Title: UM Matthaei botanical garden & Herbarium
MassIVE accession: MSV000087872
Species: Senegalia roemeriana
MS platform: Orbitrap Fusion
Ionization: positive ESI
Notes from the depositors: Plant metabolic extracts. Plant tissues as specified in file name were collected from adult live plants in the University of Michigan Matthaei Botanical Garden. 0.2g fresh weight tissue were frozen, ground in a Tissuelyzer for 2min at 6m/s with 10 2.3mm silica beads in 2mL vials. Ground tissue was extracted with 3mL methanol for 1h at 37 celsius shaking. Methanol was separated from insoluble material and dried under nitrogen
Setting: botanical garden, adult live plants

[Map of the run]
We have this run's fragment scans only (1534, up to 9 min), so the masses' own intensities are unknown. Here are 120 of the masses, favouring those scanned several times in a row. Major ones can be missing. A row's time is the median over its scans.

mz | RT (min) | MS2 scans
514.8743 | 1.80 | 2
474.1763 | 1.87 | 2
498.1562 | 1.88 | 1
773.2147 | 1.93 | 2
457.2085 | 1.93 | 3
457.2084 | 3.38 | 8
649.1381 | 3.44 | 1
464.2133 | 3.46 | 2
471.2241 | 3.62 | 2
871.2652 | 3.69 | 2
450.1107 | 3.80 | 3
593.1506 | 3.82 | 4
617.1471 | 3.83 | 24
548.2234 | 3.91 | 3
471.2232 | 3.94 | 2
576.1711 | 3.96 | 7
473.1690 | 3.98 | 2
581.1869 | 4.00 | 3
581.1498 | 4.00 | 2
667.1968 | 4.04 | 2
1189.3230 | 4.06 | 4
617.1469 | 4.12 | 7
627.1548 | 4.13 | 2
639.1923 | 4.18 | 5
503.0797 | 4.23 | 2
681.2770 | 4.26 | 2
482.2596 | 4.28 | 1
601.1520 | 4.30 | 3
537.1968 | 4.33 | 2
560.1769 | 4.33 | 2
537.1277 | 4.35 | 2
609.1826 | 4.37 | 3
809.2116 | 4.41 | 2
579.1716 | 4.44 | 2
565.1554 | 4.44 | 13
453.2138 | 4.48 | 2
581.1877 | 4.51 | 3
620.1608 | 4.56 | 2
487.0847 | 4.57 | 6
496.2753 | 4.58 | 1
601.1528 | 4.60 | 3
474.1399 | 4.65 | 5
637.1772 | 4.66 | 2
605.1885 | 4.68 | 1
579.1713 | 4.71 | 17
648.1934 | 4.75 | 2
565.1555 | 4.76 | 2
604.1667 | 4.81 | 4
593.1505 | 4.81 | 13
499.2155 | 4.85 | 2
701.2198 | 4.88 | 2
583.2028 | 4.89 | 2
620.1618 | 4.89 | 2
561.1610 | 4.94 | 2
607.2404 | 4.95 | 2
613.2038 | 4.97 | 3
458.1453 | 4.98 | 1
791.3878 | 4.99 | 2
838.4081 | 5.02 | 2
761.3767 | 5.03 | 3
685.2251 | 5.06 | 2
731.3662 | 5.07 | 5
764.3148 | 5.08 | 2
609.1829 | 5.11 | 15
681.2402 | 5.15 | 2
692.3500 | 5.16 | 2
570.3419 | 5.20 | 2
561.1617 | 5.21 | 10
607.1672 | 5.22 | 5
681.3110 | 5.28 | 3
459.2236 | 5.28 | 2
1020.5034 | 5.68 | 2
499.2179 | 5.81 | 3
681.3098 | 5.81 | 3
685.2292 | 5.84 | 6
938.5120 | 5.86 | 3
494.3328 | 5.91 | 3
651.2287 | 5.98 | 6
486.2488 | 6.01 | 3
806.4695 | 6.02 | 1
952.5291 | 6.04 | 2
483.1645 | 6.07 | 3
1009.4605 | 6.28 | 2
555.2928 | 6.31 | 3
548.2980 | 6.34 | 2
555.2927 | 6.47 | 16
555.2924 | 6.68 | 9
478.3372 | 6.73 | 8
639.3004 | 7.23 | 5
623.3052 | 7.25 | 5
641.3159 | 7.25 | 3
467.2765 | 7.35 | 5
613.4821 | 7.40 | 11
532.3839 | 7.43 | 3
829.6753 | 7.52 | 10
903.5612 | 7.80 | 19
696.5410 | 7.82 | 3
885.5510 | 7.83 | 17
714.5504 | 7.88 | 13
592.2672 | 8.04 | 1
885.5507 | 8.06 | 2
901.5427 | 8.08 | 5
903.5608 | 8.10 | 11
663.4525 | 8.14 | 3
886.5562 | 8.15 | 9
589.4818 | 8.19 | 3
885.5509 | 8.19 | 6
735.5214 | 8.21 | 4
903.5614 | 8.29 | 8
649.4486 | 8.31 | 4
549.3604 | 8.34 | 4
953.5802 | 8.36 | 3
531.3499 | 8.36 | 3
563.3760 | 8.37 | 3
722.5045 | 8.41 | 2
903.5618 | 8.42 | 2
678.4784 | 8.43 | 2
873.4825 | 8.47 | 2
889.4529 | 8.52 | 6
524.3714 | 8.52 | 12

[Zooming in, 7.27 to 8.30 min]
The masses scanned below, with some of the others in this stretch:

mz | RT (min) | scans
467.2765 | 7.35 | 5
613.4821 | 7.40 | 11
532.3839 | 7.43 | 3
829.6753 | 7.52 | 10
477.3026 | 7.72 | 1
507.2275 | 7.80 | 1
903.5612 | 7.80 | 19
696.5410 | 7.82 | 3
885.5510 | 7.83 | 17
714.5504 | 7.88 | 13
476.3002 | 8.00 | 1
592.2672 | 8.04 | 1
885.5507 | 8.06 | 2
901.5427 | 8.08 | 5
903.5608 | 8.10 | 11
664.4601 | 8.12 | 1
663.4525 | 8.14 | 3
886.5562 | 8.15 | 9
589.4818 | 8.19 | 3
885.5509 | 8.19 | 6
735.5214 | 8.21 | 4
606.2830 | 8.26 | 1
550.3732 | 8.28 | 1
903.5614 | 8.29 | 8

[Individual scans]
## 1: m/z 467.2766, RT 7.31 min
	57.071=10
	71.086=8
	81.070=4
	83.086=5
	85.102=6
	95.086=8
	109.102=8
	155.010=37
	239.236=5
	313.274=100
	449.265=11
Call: Ion formula probably C22H44O8P+.
Peaks:
m/z 57.071 C4H9+
m/z 71.086 C5H11+
m/z 81.070 C6H9+
m/z 83.086 C6H11+
m/z 85.102 C6H13+
m/z 95.086 C7H11+
m/z 109.102 C8H13+
m/z 155.010 C3H8O5P+
m/z 239.236 C16H31O+
m/z 313.274 C19H37O3+ (C3H7O5P lost)
m/z 449.265 C22H42O7P+ (H2O lost)

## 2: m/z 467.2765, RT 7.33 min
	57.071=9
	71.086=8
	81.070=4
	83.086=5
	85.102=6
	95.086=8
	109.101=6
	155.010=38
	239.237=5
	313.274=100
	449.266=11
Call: Ion formula probably C22H44O8P+.
Peaks:
m/z 57.071 C4H9+
m/z 71.086 C5H11+
m/z 81.070 C6H9+
m/z 83.086 C6H11+
m/z 85.102 C6H13+
m/z 95.086 C7H11+
m/z 109.101 C8H13+
m/z 155.010 C3H8O5P+
m/z 239.237 C16H31O+
m/z 313.274 C19H37O3+ (C3H7O5P lost)
m/z 449.266 C22H42O7P+ (H2O lost)

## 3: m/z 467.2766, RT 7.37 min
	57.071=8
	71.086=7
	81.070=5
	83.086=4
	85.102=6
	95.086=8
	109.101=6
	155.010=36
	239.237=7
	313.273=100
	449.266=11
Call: Ion formula probably C22H44O8P+.
Peaks:
m/z 57.071 C4H9+
m/z 71.086 C5H11+
m/z 81.070 C6H9+
m/z 83.086 C6H11+
m/z 85.102 C6H13+
m/z 95.086 C7H11+
m/z 109.101 C8H13+
m/z 155.010 C3H8O5P+
m/z 239.237 C16H31O+
m/z 313.273 C19H37O3+ (C3H7O5P lost)
m/z 449.266 C22H42O7P+ (H2O lost)

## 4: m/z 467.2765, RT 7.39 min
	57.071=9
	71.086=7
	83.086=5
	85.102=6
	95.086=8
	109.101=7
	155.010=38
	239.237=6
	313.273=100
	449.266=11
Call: Ion formula probably C22H44O8P+.
Peaks:
m/z 57.071 C4H9+
m/z 71.086 C5H11+
m/z 83.086 C6H11+
m/z 85.102 C6H13+
m/z 95.086 C7H11+
m/z 109.101 C8H13+
m/z 155.010 C3H8O5P+
m/z 239.237 C16H31O+
m/z 313.273 C19H37O3+ (C3H7O5P lost)
m/z 449.266 C22H42O7P+ (H2O lost)

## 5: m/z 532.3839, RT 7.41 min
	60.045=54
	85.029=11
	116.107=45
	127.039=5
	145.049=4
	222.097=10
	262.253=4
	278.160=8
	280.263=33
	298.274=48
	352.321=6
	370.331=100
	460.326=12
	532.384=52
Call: Ion formula probably C28H54NO8+.
Peaks:
m/z 60.045 C2H6NO+
m/z 85.029 C4H5O2+
m/z 116.107 C6H14NO+
m/z 127.039 C6H7O3+
m/z 145.049 C6H9O4+
m/z 222.097 C8H16NO6+
m/z 262.253 C18H32N+
m/z 278.160 C12H24NO6+
m/z 280.263 C18H34NO+
m/z 298.274 C18H36NO2+
m/z 352.321 C22H42NO2+ (C6H12O6 lost)
m/z 370.331 C22H44NO3+ (C6H10O5 lost)
m/z 460.326 C24H46NO7+ (C4H8O lost)
m/z 532.384 C28H54NO8+ precursor

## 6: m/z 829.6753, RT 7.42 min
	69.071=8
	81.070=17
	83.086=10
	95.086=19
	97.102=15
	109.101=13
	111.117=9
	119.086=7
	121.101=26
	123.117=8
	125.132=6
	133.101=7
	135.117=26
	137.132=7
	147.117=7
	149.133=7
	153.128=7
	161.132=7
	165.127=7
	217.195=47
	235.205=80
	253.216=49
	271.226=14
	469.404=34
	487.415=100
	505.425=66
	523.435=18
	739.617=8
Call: Ion formula probably C48H93O10+.
Peaks:
m/z 69.071 C5H9+
m/z 81.070 C6H9+
m/z 83.086 C6H11+
m/z 95.086 C7H11+
m/z 97.102 C7H13+
m/z 109.101 C8H13+
m/z 111.117 C8H15+
m/z 119.086 C9H11+
m/z 121.101 C9H13+
m/z 123.117 C9H15+
m/z 125.132 C9H17+
m/z 133.101 C10H13+
m/z 135.117 C10H15+
m/z 137.132 C10H17+
m/z 147.117 C11H15+
m/z 149.133 C11H17+
m/z 153.128 C10H17O+
m/z 161.132 C12H17+
m/z 165.127 C11H17O+
m/z 217.195 C16H25+
m/z 235.205 C16H27O+
m/z 253.216 C16H29O2+
m/z 271.226 C16H31O3+
m/z 523.435 C32H59O5+

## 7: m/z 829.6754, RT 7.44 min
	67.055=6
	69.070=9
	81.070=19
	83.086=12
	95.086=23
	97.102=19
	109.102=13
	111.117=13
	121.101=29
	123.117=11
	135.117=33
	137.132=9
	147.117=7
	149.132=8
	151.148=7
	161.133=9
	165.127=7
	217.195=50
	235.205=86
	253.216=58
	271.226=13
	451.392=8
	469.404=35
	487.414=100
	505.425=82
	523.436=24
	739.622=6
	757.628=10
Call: Ion formula probably C48H93O10+.
Peaks:
m/z 67.055 C5H7+
m/z 69.070 C5H9+
m/z 81.070 C6H9+
m/z 83.086 C6H11+
m/z 95.086 C7H11+
m/z 97.102 C7H13+
m/z 109.102 C8H13+
m/z 111.117 C8H15+
m/z 121.101 C9H13+
m/z 123.117 C9H15+
m/z 135.117 C10H15+
m/z 137.132 C10H17+
m/z 147.117 C11H15+
m/z 149.132 C11H17+
m/z 151.148 C11H19+
m/z 161.133 C12H17+
m/z 165.127 C11H17O+
m/z 217.195 C16H25+
m/z 235.205 C16H27O+
m/z 253.216 C16H29O2+
m/z 271.226 C16H31O3+
m/z 451.392 C32H51O+
m/z 523.436 C32H59O5+
m/z 739.622 C48H83O5+

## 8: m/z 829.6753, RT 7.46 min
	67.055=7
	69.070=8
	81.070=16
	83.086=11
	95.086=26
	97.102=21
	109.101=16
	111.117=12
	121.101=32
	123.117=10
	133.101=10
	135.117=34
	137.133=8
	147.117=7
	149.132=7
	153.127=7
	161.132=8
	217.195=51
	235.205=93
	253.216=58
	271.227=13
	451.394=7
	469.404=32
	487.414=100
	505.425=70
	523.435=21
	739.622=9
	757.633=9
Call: Ion formula probably C48H93O10+.
Peaks:
m/z 67.055 C5H7+
m/z 69.070 C5H9+
m/z 81.070 C6H9+
m/z 83.086 C6H11+
m/z 95.086 C7H11+
m/z 97.102 C7H13+
m/z 109.101 C8H13+
m/z 111.117 C8H15+
m/z 121.101 C9H13+
m/z 123.117 C9H15+
m/z 133.101 C10H13+
m/z 135.117 C10H15+
m/z 137.133 C10H17+
m/z 147.117 C11H15+
m/z 149.132 C11H17+
m/z 153.127 C10H17O+
m/z 161.132 C12H17+
m/z 217.195 C16H25+
m/z 235.205 C16H27O+
m/z 253.216 C16H29O2+
m/z 271.227 C16H31O3+
m/z 451.394 C32H51O+
m/z 523.435 C32H59O5+
m/z 739.622 C48H83O5+
m/z 757.633 C48H85O6+

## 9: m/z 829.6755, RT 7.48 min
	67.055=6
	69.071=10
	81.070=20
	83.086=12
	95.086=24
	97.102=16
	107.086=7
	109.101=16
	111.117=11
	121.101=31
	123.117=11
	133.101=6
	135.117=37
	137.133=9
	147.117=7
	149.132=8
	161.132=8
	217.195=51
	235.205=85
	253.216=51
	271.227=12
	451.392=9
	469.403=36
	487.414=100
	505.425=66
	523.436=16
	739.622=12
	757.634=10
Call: Ion formula probably C48H93O10+.
Peaks:
m/z 67.055 C5H7+
m/z 69.071 C5H9+
m/z 81.070 C6H9+
m/z 83.086 C6H11+
m/z 95.086 C7H11+
m/z 97.102 C7H13+
m/z 107.086 C8H11+
m/z 109.101 C8H13+
m/z 111.117 C8H15+
m/z 121.101 C9H13+
m/z 123.117 C9H15+
m/z 133.101 C10H13+
m/z 135.117 C10H15+
m/z 137.133 C10H17+
m/z 147.117 C11H15+
m/z 149.132 C11H17+
m/z 161.132 C12H17+
m/z 217.195 C16H25+
m/z 235.205 C16H27O+
m/z 253.216 C16H29O2+
m/z 271.227 C16H31O3+
m/z 451.392 C32H51O+
m/z 523.436 C32H59O5+
m/z 739.622 C48H83O5+
m/z 757.634 C48H85O6+

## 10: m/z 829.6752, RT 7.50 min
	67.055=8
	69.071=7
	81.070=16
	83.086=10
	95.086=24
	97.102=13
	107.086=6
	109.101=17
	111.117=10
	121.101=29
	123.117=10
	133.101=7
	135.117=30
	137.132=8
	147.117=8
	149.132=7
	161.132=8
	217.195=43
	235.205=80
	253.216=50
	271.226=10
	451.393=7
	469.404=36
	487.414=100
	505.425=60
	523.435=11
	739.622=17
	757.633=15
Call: Ion formula probably C48H93O10+.
Peaks:
m/z 67.055 C5H7+
m/z 69.071 C5H9+
m/z 81.070 C6H9+
m/z 83.086 C6H11+
m/z 95.086 C7H11+
m/z 97.102 C7H13+
m/z 107.086 C8H11+
m/z 109.101 C8H13+
m/z 111.117 C8H15+
m/z 121.101 C9H13+
m/z 123.117 C9H15+
m/z 133.101 C10H13+
m/z 135.117 C10H15+
m/z 137.132 C10H17+
m/z 147.117 C11H15+
m/z 149.132 C11H17+
m/z 161.132 C12H17+
m/z 217.195 C16H25+
m/z 235.205 C16H27O+
m/z 253.216 C16H29O2+
m/z 271.226 C16H31O3+
m/z 451.393 C32H51O+
m/z 523.435 C32H59O5+
m/z 739.622 C48H83O5+
m/z 757.633 C48H85O6+

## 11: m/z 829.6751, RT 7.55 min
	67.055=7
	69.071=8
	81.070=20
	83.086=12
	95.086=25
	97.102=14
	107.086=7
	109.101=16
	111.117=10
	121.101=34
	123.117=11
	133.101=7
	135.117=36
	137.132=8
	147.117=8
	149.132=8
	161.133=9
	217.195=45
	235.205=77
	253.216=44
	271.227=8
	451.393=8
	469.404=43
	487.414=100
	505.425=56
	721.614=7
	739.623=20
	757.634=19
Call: Ion formula probably C48H93O10+.
Peaks:
m/z 67.055 C5H7+
m/z 69.071 C5H9+
m/z 81.070 C6H9+
m/z 83.086 C6H11+
m/z 95.086 C7H11+
m/z 97.102 C7H13+
m/z 107.086 C8H11+
m/z 109.101 C8H13+
m/z 111.117 C8H15+
m/z 121.101 C9H13+
m/z 123.117 C9H15+
m/z 133.101 C10H13+
m/z 135.117 C10H15+
m/z 137.132 C10H17+
m/z 147.117 C11H15+
m/z 149.132 C11H17+
m/z 161.133 C12H17+
m/z 217.195 C16H25+
m/z 235.205 C16H27O+
m/z 253.216 C16H29O2+
m/z 271.227 C16H31O3+
m/z 451.393 C32H51O+
m/z 739.623 C48H83O5+
m/z 757.634 C48H85O6+

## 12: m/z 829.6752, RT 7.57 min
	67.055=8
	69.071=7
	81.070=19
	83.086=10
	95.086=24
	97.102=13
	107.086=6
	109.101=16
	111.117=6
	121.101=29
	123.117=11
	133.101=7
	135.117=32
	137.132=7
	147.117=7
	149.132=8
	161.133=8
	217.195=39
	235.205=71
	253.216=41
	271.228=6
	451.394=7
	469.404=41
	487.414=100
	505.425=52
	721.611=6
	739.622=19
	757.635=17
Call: Ion formula probably C48H93O10+.
Peaks:
m/z 67.055 C5H7+
m/z 69.071 C5H9+
m/z 81.070 C6H9+
m/z 83.086 C6H11+
m/z 95.086 C7H11+
m/z 97.102 C7H13+
m/z 107.086 C8H11+
m/z 109.101 C8H13+
m/z 111.117 C8H15+
m/z 121.101 C9H13+
m/z 123.117 C9H15+
m/z 133.101 C10H13+
m/z 135.117 C10H15+
m/z 137.132 C10H17+
m/z 147.117 C11H15+
m/z 149.132 C11H17+
m/z 161.133 C12H17+
m/z 217.195 C16H25+
m/z 235.205 C16H27O+
m/z 253.216 C16H29O2+
m/z 271.228 C16H31O3+
m/z 451.394 C32H51O+
m/z 739.622 C48H83O5+
m/z 757.635 C48H85O6+

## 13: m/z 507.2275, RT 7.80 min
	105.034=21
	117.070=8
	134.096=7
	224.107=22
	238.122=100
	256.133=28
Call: C32H30N2O4, seen as [M+H]+. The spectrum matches Asperphenamate, O=C(NC(COC(=O)C(Cc1ccccc1)NC(=O)c1ccccc1)Cc1ccccc1)c1ccccc1 (MSI level 2).
Peaks:
m/z 105.034 C7H5O+ benzoyl
m/z 117.070 C9H9+
m/z 134.096 C9H12N+
m/z 224.107 C15H14NO+ (piece *C(Cc1ccccc1)NC(=O)c1ccccc1)
m/z 238.122 C16H16NO+ (piece *CC(Cc1ccccc1)NC(=O)c1ccccc1)
m/z 256.133 C16H18NO2+

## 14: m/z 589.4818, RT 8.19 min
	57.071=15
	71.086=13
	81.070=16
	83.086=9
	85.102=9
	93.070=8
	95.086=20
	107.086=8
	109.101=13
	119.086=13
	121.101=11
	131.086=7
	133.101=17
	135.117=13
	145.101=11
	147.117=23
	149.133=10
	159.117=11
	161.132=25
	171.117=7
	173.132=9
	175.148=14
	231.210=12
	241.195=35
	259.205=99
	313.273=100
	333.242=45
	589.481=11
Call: Ion C37H65O5+, likely [M+H]+ of C37H64O5; structure open.
Peaks:
m/z 57.071 C4H9+
m/z 71.086 C5H11+
m/z 81.070 C6H9+
m/z 83.086 C6H11+
m/z 85.102 C6H13+
m/z 93.070 C7H9+
m/z 95.086 C7H11+
m/z 107.086 C8H11+
m/z 109.101 C8H13+
m/z 119.086 C9H11+
m/z 121.101 C9H13+
m/z 131.086 C10H11+
m/z 133.101 C10H13+
m/z 135.117 C10H15+
m/z 145.101 C11H13+
m/z 147.117 C11H15+
m/z 149.133 C11H17+
m/z 159.117 C12H15+
m/z 161.132 C12H17+
m/z 171.117 C13H15+
m/z 173.132 C13H17+
m/z 175.148 C13H19+
m/z 231.210 C17H27+
m/z 241.195 C18H25+
m/z 259.205 C18H27O+
m/z 313.273 C19H37O3+
m/z 333.242 C21H33O3+
m/z 589.481 C37H65O5+ precursor

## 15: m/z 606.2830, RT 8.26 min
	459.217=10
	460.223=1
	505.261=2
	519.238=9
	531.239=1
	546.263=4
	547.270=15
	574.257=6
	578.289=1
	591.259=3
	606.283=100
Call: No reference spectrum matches. Ranked ion formulas (unconfirmed): C31H45NO9P+ 0.12. Neutral losses: CH4O to 574.257, C2H4O2 to 546.263.

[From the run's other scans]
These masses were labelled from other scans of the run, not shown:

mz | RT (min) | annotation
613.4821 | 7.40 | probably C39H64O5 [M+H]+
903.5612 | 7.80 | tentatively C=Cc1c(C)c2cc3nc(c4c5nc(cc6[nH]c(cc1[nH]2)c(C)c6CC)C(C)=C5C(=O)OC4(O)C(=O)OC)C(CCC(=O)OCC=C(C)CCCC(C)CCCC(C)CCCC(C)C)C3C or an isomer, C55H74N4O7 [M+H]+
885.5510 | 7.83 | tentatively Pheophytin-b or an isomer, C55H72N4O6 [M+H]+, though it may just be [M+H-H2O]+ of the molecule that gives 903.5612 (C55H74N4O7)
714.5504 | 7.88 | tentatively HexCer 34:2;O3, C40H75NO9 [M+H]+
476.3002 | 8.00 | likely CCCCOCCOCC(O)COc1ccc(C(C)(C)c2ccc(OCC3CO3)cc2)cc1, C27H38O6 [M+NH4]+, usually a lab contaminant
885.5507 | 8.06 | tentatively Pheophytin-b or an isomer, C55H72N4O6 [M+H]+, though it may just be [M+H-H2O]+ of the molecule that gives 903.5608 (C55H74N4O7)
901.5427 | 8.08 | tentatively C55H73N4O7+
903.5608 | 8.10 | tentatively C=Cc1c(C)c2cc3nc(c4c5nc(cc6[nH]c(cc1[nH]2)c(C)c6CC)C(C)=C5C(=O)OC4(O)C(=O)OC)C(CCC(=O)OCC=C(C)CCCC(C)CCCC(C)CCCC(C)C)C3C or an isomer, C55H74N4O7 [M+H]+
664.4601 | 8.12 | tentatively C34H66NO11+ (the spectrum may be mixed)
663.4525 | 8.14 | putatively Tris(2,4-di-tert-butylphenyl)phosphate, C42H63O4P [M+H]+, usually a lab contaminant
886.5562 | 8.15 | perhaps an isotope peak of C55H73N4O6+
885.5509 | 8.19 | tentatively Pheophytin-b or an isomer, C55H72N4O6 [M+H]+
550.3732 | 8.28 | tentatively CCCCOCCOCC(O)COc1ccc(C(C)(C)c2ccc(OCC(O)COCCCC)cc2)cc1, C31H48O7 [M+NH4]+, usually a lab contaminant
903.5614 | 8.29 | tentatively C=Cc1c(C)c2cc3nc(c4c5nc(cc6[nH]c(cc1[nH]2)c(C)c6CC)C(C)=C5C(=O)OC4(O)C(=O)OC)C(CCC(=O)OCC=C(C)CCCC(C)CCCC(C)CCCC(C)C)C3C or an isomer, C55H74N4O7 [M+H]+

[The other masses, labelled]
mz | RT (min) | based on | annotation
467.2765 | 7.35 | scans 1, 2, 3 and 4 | tentatively C22H44O8P+
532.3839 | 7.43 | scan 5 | tentatively C28H54NO8+
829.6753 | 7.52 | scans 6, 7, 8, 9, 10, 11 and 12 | tentatively C48H93O10+
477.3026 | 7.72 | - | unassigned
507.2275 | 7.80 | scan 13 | putatively Asperphenamate, C32H30N2O4 [M+H]+
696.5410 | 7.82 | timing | probably [M+H-H2O]+ of the molecule that gives 714.5504 (tentatively HexCer 34:2;O3)
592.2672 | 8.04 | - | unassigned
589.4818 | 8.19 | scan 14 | probably C37H64O5 [M+H]+
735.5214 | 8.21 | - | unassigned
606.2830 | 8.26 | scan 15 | unassigned

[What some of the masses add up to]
- At 7.88 min, 2 masses probably come from one molecule, tentatively HexCer 34:2;O3 (C40H75NO9): 714.5504 [M+H]+ and 696.5410 [M+H-H2O]+.